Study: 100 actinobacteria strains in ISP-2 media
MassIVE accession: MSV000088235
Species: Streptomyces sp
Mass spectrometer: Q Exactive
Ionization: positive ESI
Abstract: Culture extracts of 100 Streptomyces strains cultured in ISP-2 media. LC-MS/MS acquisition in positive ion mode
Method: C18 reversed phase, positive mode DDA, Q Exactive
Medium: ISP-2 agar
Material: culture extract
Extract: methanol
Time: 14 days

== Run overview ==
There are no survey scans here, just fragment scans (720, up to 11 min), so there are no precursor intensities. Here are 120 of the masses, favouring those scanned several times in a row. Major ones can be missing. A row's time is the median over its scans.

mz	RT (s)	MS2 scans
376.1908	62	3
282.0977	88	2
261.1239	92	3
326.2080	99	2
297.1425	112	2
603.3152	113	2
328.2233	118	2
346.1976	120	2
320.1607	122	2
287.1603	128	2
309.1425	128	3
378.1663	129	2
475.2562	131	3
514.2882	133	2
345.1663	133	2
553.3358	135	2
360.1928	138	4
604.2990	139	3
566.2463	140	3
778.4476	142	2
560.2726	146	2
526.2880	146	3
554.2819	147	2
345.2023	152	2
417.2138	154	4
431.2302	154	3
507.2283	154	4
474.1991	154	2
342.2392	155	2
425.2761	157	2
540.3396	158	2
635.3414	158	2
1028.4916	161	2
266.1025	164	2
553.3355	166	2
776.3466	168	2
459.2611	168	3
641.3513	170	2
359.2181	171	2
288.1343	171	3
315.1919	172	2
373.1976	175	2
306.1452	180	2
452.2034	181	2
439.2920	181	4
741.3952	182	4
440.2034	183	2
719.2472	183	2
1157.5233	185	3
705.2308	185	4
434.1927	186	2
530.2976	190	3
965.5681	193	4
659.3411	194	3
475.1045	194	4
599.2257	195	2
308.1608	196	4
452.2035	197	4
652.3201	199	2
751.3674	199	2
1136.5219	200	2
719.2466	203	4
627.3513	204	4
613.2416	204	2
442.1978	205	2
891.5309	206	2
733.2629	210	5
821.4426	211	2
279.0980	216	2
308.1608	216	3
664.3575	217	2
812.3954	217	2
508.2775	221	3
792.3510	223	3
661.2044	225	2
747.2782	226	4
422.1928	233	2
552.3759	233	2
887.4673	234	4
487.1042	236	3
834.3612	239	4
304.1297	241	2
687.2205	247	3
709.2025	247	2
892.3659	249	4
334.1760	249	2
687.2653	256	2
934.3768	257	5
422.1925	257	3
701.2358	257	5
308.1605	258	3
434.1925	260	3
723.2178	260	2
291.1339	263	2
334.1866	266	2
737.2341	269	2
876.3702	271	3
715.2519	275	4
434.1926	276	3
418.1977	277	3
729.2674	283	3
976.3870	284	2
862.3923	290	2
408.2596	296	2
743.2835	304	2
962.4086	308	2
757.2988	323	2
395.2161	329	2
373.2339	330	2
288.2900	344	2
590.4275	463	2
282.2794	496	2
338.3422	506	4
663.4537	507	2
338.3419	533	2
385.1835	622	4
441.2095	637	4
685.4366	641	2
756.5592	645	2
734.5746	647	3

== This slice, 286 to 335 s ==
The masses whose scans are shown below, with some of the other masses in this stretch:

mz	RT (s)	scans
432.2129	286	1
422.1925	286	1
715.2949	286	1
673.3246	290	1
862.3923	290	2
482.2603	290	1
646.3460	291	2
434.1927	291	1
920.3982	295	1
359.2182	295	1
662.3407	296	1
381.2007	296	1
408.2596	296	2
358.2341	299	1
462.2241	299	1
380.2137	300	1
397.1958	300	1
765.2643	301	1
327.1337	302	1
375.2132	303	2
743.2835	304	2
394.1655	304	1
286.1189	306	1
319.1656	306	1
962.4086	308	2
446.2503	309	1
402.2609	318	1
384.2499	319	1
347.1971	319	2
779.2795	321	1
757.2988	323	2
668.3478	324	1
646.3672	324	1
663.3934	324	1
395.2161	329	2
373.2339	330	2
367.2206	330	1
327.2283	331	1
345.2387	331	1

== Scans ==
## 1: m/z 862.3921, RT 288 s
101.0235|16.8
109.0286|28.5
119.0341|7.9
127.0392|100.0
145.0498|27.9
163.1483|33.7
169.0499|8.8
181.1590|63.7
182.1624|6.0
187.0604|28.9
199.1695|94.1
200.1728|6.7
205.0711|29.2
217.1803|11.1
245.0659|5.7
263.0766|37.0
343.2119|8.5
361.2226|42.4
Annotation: Fragments with one fitting formula: 163.1483 C12H19+, 127.0392 C6H7O3+, 109.0286 C6H5O2+, 101.0235 C4H5O3+.

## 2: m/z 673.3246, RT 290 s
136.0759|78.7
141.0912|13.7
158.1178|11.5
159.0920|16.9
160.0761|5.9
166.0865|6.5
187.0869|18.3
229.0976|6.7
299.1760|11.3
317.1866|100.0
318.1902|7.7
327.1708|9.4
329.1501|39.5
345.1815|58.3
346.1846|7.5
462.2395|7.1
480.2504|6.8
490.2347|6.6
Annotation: Fragments with one fitting formula: 159.0920 C10H11N2+, 158.1178 C8H16NO2+, 141.0912 C8H13O2+, 136.0759 C8H10NO+. Ranked ion formulas (unconfirmed): C25H49N6O15+, score 0.24.

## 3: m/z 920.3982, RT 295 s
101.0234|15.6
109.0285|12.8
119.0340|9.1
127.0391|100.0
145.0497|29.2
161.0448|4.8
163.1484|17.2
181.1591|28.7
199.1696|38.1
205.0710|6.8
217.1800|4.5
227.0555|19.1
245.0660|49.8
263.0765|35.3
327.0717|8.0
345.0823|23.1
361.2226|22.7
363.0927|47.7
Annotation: Fragments with one fitting formula: 163.1484 C12H19+, 127.0391 C6H7O3+, 109.0285 C6H5O2+, 101.0234 C4H5O3+.

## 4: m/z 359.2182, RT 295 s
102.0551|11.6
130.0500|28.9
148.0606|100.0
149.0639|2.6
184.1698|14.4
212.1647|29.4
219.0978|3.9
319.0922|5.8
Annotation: C17H31N2O6+; most likely C17H30N2O6 as [M+H]+. No structure assigned. Class: Carboxylic acids and derivatives.
Candidates for C17H30N2O6 [M+H]+, with the chance of each:
  CC(C)CC(C)C(=O)NC(C(=O)NC(CCC(=O)O)C(=O)O)C(C)C, p=0.07
  CCCCCCCCCC(=O)NCC(=O)NC(CCC(=O)O)C(=O)O (in silico), p=0.04
  none of these, p=0.89
Peak assignments:
  102.0551: C4H8NO2+
  130.0500: C5H8NO3+
  148.0606: C5H10NO4+
  184.1698: C11H22NO+ (loss of C6H9NO5)
  212.1647: C12H22NO2+ (loss of C5H9NO4)

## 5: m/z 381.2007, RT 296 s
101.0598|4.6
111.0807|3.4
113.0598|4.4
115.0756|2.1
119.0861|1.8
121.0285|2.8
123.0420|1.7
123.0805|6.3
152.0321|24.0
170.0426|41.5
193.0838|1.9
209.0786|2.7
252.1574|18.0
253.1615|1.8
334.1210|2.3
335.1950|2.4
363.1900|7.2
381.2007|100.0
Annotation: Comes out with scan 4, and the two masses fit one molecule, C17H30N2O6, as [M+H]+ there and [M+Na]+ here. So this ion is probably C17H30N2NaO6+.
Peak assignments:
  101.0598: C5H9O2+
  111.0807: C7H11O+
  113.0598: C6H9O2+
  115.0756: C6H11O2+
  119.0861: C9H11+
  121.0285: C7H5O2+
  123.0420: C5H8NaO2+
  123.0805: C8H11O+
  152.0321: C5H7NNaO3+
  170.0426: C5H9NNaO4+
  193.0838: C9H14NaO3+ (loss of C8H16N2O3)
  209.0786: C9H14NaO4+ (loss of C8H16N2O2)
  252.1574: C12H23NNaO3+ (loss of C5H7NO3)
  335.1950: C16H28N2NaO4+ (loss of CH2O2)
  363.1900: C17H28N2NaO5+ (loss of H2O)
  381.2007: C17H30N2NaO6+ precursor

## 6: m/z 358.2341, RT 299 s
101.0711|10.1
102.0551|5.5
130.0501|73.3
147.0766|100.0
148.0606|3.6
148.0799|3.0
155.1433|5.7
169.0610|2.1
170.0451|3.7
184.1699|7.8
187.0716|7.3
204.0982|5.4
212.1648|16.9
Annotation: C17H32N3O5+; most likely C17H31N3O5 as [M+H]+. No structure assigned. Class: Carboxylic acids and derivatives.
Candidates for C17H31N3O5 [M+H]+, with the chance of each:
  CCCCCCCCCC(=O)NCC(=O)NC(CCC(N)=O)C(=O)O (in silico), p=0.11
  CCCCCCC(=O)NC(C(=O)NC(CCC(N)=O)C(=O)O)C(C)C (in silico), p=0.03
  CCCCCCCCC(=O)NC(C)C(=O)NC(CCC(N)=O)C(=O)O (in silico), p=0.03
  none of these, p=0.83
Peak assignments:
  101.0711: C4H9N2O+
  102.0551: C4H8NO2+
  130.0501: C5H8NO3+
  147.0766: C5H11N2O3+
  155.1433: C10H19O+
  184.1699: C11H22NO+ (loss of C6H10N2O4)
  187.0716: C7H11N2O4+ (loss of C10H21NO)
  204.0982: C7H14N3O4+ (loss of C10H18O)
  212.1648: C12H22NO2+ (loss of C5H10N2O3)

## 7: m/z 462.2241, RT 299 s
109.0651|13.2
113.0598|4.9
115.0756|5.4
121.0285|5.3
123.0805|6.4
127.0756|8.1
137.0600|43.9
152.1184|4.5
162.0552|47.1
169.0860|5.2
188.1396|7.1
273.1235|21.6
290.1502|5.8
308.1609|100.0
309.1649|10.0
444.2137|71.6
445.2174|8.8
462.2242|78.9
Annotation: Tentative composition C23H32N3O7+.
Peak assignments:
  109.0651: C7H9O+
  113.0598: C6H9O2+
  115.0756: C6H11O2+
  121.0285: C7H5O2+
  123.0805: C8H11O+
  127.0756: C7H11O2+
  137.0600: C8H9O2+
  152.1184: C8H14N3+
  162.0552: C9H8NO2+
  169.0860: C9H13O3+
  188.1396: C8H18N3O2+
  273.1235: C15H17N2O3+ (loss of C8H15NO4)
  290.1502: C15H20N3O3+ (loss of C8H12O4)
  308.1609: C15H22N3O4+ (loss of C8H10O3)
  444.2137: C23H30N3O6+ (loss of H2O)
  462.2242: C23H32N3O7+ precursor

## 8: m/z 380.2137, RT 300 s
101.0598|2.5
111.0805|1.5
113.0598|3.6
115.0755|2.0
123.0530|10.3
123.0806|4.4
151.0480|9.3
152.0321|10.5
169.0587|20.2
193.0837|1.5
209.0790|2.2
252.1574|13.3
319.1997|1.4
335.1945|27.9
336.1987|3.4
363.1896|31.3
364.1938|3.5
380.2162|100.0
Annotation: Tentative composition C17H31N3NaO5+. Another ion of the same compound would help confirm this.
Peak assignments:
  101.0598: C5H9O2+
  111.0805: C7H11O+
  113.0598: C6H9O2+
  115.0755: C6H11O2+
  123.0530: C4H8N2NaO+
  123.0806: C8H11O+
  151.0480: C5H8N2NaO2+
  152.0321: C5H7NNaO3+
  169.0587: C5H10N2NaO3+
  193.0837: C9H14NaO3+ (loss of C8H17N3O2)
  209.0790: C9H14NaO4+ (loss of C8H17N3O)
  252.1574: C12H23NNaO3+ (loss of C5H8N2O2)
  319.1997: C16H28N2NaO3+ (loss of CH3NO2)
  335.1945: C16H28N2NaO4+ (loss of CH3NO)
  363.1896: C17H28N2NaO5+ (loss of NH3)
  380.2162: C17H31N3NaO5+ precursor

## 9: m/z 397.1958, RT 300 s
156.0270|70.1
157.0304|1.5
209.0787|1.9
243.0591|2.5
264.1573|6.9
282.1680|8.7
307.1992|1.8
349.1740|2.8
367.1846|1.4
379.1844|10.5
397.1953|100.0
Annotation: C17H30N2NaO7+; most likely C17H30N2O7 as [M+Na]+. No structure assigned. Class: Carboxylic acids and derivatives. Another ion of the same compound would help confirm this.
Peak assignments:
  156.0270: C4H7NNaO4+
  264.1573: C13H23NNaO3+ (loss of C4H7NO4)
  282.1680: C13H25NNaO4+ (loss of C4H5NO3)
  349.1740: C16H26N2NaO5+ (loss of CH4O2)
  379.1844: C17H28N2NaO6+ (loss of H2O)
  397.1953: C17H30N2NaO7+ precursor

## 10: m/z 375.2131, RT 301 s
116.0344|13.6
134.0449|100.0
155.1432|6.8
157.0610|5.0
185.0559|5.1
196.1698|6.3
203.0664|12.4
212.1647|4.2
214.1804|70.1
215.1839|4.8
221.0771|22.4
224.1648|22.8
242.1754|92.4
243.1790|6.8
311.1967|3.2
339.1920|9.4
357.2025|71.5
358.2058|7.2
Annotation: Comes out with scan 9, and the two masses fit one molecule, C17H30N2O7, as [M+Na]+ there and [M+H]+ here. So this ion is probably C17H31N2O7+.
Candidates for C17H30N2O7 [M+H]+, with the chance of each:
  CCCCCCCCCC(=O)NC(CO)C(=O)NC(CC(=O)O)C(=O)O (in silico), p=0.11
  none of these, p=0.89
Peak assignments:
  116.0344: C4H6NO3+
  134.0449: C4H8NO4+
  155.1432: C10H19O+
  157.0610: C6H9N2O3+
  185.0559: C7H9N2O4+ (loss of C10H22O3)
  196.1698: C12H22NO+ (loss of C5H9NO6)
  203.0664: C7H11N2O5+ (loss of C10H20O2)
  212.1647: C12H22NO2+ (loss of C5H9NO5)
  214.1804: C12H24NO2+ (loss of C5H7NO5)
  221.0771: C7H13N2O6+ (loss of C10H18O)
  224.1648: C13H22NO2+ (loss of C4H9NO5)
  242.1754: C13H24NO3+ (loss of C4H7NO4)
  339.1920: C17H27N2O5+ (loss of 2 H2O)
  357.2025: C17H29N2O6+ (loss of H2O)

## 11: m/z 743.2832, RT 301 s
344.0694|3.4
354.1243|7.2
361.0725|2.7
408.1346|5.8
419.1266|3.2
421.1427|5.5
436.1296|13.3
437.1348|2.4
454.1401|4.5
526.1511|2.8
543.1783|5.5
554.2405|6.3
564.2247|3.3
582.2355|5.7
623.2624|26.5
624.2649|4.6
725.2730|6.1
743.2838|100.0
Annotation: Losses from the precursor: H2O to 725.2730. Ranked ion formulas (unconfirmed): C28H47N4O19+, score 0.12.

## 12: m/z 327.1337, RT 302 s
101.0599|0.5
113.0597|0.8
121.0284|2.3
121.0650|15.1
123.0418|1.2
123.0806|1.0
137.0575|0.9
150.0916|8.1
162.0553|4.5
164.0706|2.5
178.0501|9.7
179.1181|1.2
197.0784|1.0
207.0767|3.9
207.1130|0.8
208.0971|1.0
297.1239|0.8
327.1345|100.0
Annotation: C18H19N2O4+; most likely C18H18N2O4 as [M+H]+. No structure assigned.
Peak assignments:
  113.0597: C6H9O2+
  121.0284: C7H5O2+
  121.0650: C8H9O+
  123.0806: C8H11O+
  150.0916: C9H12NO+ (loss of C9H7NO3)
  162.0553: C9H8NO2+ (loss of C9H11NO2)
  164.0706: C9H10NO2+ (loss of C9H9NO2)
  178.0501: C9H8NO3+ (loss of C9H11NO)
  179.1181: C10H15N2O+ (loss of C8H4O3)
  207.0767: C10H11N2O3+ (loss of C8H8O)
  207.1130: C11H15N2O2+ (loss of C7H4O2)
  208.0971: C11H14NO3+ (loss of C7H5NO)
  297.1239: C17H17N2O3+ (loss of CH2O)
  327.1345: C18H19N2O4+ precursor

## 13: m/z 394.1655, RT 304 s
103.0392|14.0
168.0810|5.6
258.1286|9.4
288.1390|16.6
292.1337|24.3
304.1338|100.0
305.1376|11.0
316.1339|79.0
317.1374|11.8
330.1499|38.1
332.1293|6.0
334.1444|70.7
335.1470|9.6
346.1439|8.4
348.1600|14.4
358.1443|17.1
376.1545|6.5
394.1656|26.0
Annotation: C23H24NO5+; most likely C23H23NO5 as [M+H]+. No structure assigned.
Peak assignments:
  103.0392: C4H7O3+
  168.0810: C12H10N+
  258.1286: C19H16N+ (loss of C4H8O5)
  288.1390: C20H18NO+ (loss of C3H6O4)
  292.1337: C19H18NO2+ (loss of C4H6O3)
  304.1338: C20H18NO2+ (loss of C3H6O3)
  316.1339: C21H18NO2+ (loss of C2H6O3)
  330.1499: C22H20NO2+ (loss of CH2O2 + H2O)
  332.1293: C21H18NO3+ (loss of C2H6O2)
  334.1444: C21H20NO3+ (loss of C2H4O2)
  346.1439: C22H20NO3+ (loss of CH4O2)
  348.1600: C22H22NO3+ (loss of CH2O2)
  358.1443: C23H20NO3+ (loss of 2 H2O)
  376.1545: C23H22NO4+ (loss of H2O)
  394.1656: C23H24NO5+ precursor

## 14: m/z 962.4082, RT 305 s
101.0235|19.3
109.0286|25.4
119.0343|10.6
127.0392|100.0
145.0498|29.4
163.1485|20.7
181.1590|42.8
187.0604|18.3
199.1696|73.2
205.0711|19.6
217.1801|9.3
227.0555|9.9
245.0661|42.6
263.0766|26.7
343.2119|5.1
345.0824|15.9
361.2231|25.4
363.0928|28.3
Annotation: Fragments with one fitting formula: 163.1485 C12H19+, 127.0392 C6H7O3+, 109.0286 C6H5O2+, 101.0235 C4H5O3+.

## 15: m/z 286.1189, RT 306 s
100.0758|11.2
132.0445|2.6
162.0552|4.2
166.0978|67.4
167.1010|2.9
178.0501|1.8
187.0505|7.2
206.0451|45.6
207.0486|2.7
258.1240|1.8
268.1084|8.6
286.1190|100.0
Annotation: Losses from the precursor: H2O to 268.1084. Fragments with one fitting formula: 100.0758 C5H10NO+.

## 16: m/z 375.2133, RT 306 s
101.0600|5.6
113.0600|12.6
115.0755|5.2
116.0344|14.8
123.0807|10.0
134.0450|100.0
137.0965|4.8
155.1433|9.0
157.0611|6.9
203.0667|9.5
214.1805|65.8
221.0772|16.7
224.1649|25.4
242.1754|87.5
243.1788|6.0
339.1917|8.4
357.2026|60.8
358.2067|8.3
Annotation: Comes out with scan 9, and together they fit one molecule, C17H30N2O7, as [M+Na]+ there and [M+H]+ here. That would make the ion C17H31N2O7+.
Candidates for C17H30N2O7 [M+H]+, with the chance of each:
  CCCCCCCCCC(=O)NC(CO)C(=O)NC(CC(=O)O)C(=O)O (in silico), p=0.11
  none of these, p=0.89
Peak assignments:
  101.0600: C5H9O2+
  113.0600: C6H9O2+
  115.0755: C6H11O2+
  116.0344: C4H6NO3+
  123.0807: C8H11O+
  134.0450: C4H8NO4+
  137.0965: C9H13O+
  155.1433: C10H19O+
  157.0611: C6H9N2O3+
  203.0667: C7H11N2O5+ (loss of C10H20O2)
  214.1805: C12H24NO2+ (loss of C5H7NO5)
  221.0772: C7H13N2O6+ (loss of C10H18O)
  224.1649: C13H22NO2+ (loss of C4H9NO5)
  242.1754: C13H24NO3+ (loss of C4H7NO4)
  339.1917: C17H27N2O5+ (loss of 2 H2O)
  357.2026: C17H29N2O6+ (loss of H2O)

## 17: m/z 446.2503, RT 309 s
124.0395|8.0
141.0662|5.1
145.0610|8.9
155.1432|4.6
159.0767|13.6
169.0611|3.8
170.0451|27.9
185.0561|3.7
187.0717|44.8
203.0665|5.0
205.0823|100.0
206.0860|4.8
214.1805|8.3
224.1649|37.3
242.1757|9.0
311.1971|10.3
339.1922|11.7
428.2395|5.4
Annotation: C20H36N3O8+; most likely C20H35N3O8 as [M+H]+. No structure assigned.
Candidates for C20H35N3O8 [M+H]+, with the chance of each:
  CCCCCCCCCC(=O)NC(CO)C(=O)NC(CC(=O)O)C(=O)NC(C)C(=O)O (in silico), p=0.19
  none of these, p=0.81
Peak assignments:
  124.0395: C6H6NO2+
  141.0662: C6H9N2O2+
  145.0610: C5H9N2O3+
  155.1432: C10H19O+
  159.0767: C6H11N2O3+
  170.0451: C7H8NO4+
  187.0717: C7H11N2O4+
  203.0665: C7H11N2O5+
  205.0823: C7H13N2O5+
  214.1805: C12H24NO2+
  224.1649: C13H22NO2+
  242.1757: C13H24NO3+
  311.1971: C16H27N2O4+ (loss of C4H9NO4)
  339.1922: C17H27N2O5+ (loss of C3H9NO3)
  428.2395: C20H34N3O7+ (loss of H2O)

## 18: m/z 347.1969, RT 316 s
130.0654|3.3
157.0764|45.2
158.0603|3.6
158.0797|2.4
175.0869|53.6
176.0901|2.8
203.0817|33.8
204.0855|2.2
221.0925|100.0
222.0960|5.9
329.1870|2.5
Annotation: Tentative composition C19H27N2O4+.
Peak assignments:
  157.0764: C10H9N2+ (loss of C9H18O4)
  175.0869: C10H11N2O+ (loss of C9H16O3)
  203.0817: C11H11N2O2+ (loss of C8H16O2)
  221.0925: C11H13N2O3+ (loss of C8H14O)

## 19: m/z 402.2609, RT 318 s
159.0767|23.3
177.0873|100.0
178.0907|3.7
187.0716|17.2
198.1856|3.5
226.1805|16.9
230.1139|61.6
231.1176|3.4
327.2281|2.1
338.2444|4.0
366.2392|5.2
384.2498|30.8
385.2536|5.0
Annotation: Tentative composition C19H36N3O6+. Another ion of the same compound would help confirm this.
Peak assignments:
  159.0767: C6H11N2O3+
  177.0873: C6H13N2O4+
  187.0716: C7H11N2O4+
  226.1805: C13H24NO2+ (loss of C6H12N2O4)
  230.1139: C9H16N3O4+ (loss of C10H20O2)
  366.2392: C19H32N3O4+ (loss of 2 H2O)
  384.2498: C19H34N3O5+ (loss of H2O)

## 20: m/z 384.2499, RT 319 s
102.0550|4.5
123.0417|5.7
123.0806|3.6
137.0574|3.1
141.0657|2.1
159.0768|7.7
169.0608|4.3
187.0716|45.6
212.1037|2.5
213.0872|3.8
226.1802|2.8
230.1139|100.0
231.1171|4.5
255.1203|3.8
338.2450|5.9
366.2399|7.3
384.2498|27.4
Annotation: Tentative composition C19H34N3O5+. Class: Carboxylic acids and derivatives.
Peak assignments:
  102.0550: C4H8NO2+
  159.0768: C6H11N2O3+
  169.0608: C7H9N2O3+
  187.0716: C7H11N2O4+ (loss of C12H23NO)
  230.1139: C9H16N3O4+ (loss of C10H18O)
  338.2450: C18H32N3O3+ (loss of CH2O2)
  366.2399: C19H32N3O4+ (loss of H2O)
  384.2498: C19H34N3O5+ precursor

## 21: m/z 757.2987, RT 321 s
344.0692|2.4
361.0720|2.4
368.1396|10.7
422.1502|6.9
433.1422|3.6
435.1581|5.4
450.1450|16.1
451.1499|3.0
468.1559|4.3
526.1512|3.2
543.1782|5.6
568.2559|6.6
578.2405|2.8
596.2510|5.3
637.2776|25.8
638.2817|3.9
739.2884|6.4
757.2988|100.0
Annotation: Losses from the precursor: H2O to 739.2884. Ranked ion formulas (unconfirmed): C29H49N4O19+, score 0.21; C41H45N2O12+, score 0.08.

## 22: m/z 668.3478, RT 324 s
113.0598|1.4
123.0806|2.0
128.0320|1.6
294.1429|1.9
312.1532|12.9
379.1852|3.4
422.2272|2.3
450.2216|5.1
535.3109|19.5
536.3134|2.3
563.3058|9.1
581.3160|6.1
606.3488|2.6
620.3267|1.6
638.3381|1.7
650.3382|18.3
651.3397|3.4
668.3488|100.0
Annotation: Losses from the precursor: H2O to 650.3382. Fragments with one fitting formula: 123.0806 C8H11O+, 113.0598 C6H9O2+.

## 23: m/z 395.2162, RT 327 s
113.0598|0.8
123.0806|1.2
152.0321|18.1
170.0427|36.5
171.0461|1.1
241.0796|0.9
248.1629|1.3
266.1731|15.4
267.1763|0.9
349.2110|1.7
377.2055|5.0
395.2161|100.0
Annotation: C18H32N2NaO6+; most likely C18H32N2O6 as [M+Na]+. No structure assigned. Class: Carboxylic acids and derivatives.
Candidates for C18H32N2O6 [M+Na]+, with the chance of each:
  CCCCCCCCCC(=O)NC(C)C(=O)NC(CCC(=O)O)C(=O)O (in silico), p=0.11
  none of these, p=0.89
Peak assignments:
  152.0321: C5H7NNaO3+
  170.0427: C5H9NNaO4+
  266.1731: C13H25NNaO3+ (loss of C5H7NO3)
  349.2110: C17H30N2NaO4+ (loss of CH2O2)
  377.2055: C18H30N2NaO5+ (loss of H2O)
  395.2161: C18H32N2NaO6+ precursor

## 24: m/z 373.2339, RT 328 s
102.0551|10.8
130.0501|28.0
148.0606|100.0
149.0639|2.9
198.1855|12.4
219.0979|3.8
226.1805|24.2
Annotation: Appears at about the same time as scan 23, and together they fit one molecule, C18H32N2O6, as [M+Na]+ there and [M+H]+ here. So this ion is probably C18H33N2O6+.
Candidates for C18H32N2O6 [M+H]+, with the chance of each:
  CCCCCCCCCC(=O)NC(C)C(=O)NC(CCC(=O)O)C(=O)O (in silico), p=0.11
  none of these, p=0.89
Peak assignments:
  102.0551: C4H8NO2+
  130.0501: C5H8NO3+
  148.0606: C5H10NO4+
  198.1855: C12H24NO+ (loss of C6H9NO5)
  226.1805: C13H24NO2+ (loss of C5H9NO4)

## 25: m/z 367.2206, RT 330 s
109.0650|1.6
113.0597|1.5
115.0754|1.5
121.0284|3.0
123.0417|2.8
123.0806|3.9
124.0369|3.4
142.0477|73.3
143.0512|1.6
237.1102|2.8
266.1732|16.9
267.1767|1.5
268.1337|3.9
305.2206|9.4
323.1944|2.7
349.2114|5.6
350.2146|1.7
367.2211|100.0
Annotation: C17H32N2NaO5+; most likely C17H32N2O5 as [M+Na]+. No structure assigned. Class: Carboxylic acids and derivatives. Another ion of the same compound would help confirm this.
Peak assignments:
  121.0284: C7H5O2+
  123.0806: C8H11O+
  124.0369: C4H7NNaO2+
  142.0477: C4H9NNaO3+
  266.1732: C13H25NNaO3+ (loss of C4H7NO2)
  305.2206: C16H30N2NaO2+ (loss of CH2O3)
  349.2114: C17H30N2NaO4+ (loss of H2O)
  367.2211: C17H32N2NaO5+ precursor

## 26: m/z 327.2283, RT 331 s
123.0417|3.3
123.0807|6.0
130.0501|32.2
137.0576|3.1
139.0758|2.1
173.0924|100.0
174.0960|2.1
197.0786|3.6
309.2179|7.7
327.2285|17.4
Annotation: Tentative composition C17H31N2O4+.
Peak assignments:
  123.0807: C8H11O+
  130.0501: C5H8NO3+ (loss of C12H23NO)
  173.0924: C7H13N2O3+ (loss of C10H18O)
  309.2179: C17H29N2O3+ (loss of H2O)
  327.2285: C17H31N2O4+ precursor

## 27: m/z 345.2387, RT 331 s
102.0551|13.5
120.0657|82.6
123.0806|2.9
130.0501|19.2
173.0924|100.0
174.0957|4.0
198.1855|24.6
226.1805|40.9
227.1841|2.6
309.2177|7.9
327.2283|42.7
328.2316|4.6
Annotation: Comes out with scan 25, and together they fit one molecule, C17H32N2O5, as [M+Na]+ there and [M+H]+ here. So this ion is probably C17H33N2O5+.
Candidates for C17H32N2O5 [M+H]+, with the chance of each:
  CCCCCCCCCC(=O)NC(C)C(=O)NC(C(=O)O)C(C)O (in silico), p=0.24
  none of these, p=0.76
Peak assignments:
  102.0551: C4H8NO2+
  120.0657: C4H10NO3+
  130.0501: C5H8NO3+
  173.0924: C7H13N2O3+ (loss of C10H20O2)
  198.1855: C12H24NO+ (loss of C5H9NO4)
  226.1805: C13H24NO2+ (loss of C4H9NO3)
  309.2177: C17H29N2O3+ (loss of 2 H2O)
  327.2283: C17H31N2O4+ (loss of H2O)

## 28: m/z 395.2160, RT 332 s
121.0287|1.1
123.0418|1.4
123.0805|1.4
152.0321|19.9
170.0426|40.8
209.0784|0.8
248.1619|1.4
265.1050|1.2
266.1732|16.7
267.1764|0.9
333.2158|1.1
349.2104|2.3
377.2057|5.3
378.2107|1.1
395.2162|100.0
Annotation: C18H32N2NaO6+; most likely C18H32N2O6 as [M+Na]+. No structure assigned. Class: Carboxylic acids and derivatives.
Candidates for C18H32N2O6 [M+Na]+, with the chance of each:
  CCCCCCCCCC(=O)NC(C)C(=O)NC(CCC(=O)O)C(=O)O (in silico), p=0.11
  none of these, p=0.89
Peak assignments:
  152.0321: C5H7NNaO3+
  170.0426: C5H9NNaO4+
  266.1732: C13H25NNaO3+ (loss of C5H7NO3)
  349.2104: C17H30N2NaO4+ (loss of CH2O2)
  377.2057: C18H30N2NaO5+ (loss of H2O)
  395.2162: C18H32N2NaO6+ precursor

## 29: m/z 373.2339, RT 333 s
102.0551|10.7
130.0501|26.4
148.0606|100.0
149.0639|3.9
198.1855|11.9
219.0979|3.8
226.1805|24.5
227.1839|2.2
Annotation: Elutes with scan 23, and the two masses fit one molecule, C18H32N2O6, as [M+Na]+ there and [M+H]+ here. So this ion is probably C18H33N2O6+.
Candidates for C18H32N2O6 [M+H]+, with the chance of each:
  CCCCCCCCCC(=O)NC(C)C(=O)NC(CCC(=O)O)C(=O)O (in silico), p=0.11
  none of these, p=0.89
Peak assignments:
  102.0551: C4H8NO2+
  130.0501: C5H8NO3+
  148.0606: C5H10NO4+
  198.1855: C12H24NO+ (loss of C6H9NO5)
  226.1805: C13H24NO2+ (loss of C5H9NO4)

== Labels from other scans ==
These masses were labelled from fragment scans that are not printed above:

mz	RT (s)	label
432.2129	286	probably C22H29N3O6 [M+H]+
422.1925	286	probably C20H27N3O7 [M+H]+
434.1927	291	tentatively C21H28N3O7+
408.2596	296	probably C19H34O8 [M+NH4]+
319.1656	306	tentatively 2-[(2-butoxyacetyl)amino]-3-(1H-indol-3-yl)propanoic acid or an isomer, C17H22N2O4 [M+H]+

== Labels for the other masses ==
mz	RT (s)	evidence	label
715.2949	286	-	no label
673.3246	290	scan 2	no label
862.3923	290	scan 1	no label
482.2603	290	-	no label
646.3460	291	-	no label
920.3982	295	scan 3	no label
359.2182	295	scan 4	probably C17H30N2O6 [M+H]+
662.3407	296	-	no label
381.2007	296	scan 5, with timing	probably [M+Na]+ of the molecule that gives 359.2182 (C17H30N2O6)
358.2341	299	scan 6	probably C17H31N3O5 [M+H]+
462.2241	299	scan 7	tentatively C23H32N3O7+
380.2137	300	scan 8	tentatively C17H31N3NaO5+
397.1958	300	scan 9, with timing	probably [M+Na]+ of the molecule that gives 375.2132 (C17H30N2O7)
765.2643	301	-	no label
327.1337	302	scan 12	probably C18H18N2O4 [M+H]+
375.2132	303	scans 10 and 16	probably C17H30N2O7 [M+H]+
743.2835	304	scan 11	no label
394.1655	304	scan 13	probably C23H23NO5 [M+H]+
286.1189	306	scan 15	no label
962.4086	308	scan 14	no label
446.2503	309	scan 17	probably C20H35N3O8 [M+H]+
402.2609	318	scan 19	tentatively C19H36N3O6+
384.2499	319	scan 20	tentatively C19H34N3O5+
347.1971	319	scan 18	tentatively C19H27N2O4+
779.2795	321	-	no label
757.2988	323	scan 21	no label
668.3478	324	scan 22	no label
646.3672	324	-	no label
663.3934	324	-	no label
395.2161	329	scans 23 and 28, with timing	probably [M+Na]+ of the molecule that gives 373.2339 (C18H32N2O6)
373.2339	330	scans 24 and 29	probably C18H32N2O6 [M+H]+
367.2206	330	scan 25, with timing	probably [M+Na]+ of the molecule that gives 345.2387 (C17H32N2O5)
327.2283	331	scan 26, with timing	probably [M+H-H2O]+ of the molecule that gives 345.2387 (C17H32N2O5)
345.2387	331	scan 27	probably C17H32N2O5 [M+H]+

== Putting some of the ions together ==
- At 295 s, 2 masses probably come from one molecule, C17H30N2O6: 359.2182 [M+H]+ and 381.2007 [M+Na]+.
- At 303 s, 2 masses probably come from one molecule, C17H30N2O7: 375.2132 [M+H]+ and 397.1958 [M+Na]+.
- At 330 s, 2 masses probably come from one molecule, C18H32N2O6: 373.2339 [M+H]+ and 395.2161 [M+Na]+.
- At 331 s, 3 masses probably come from one molecule, C17H32N2O5: 345.2387 [M+H]+, 367.2206 [M+Na]+ and 327.2283 [M+H-H2O]+.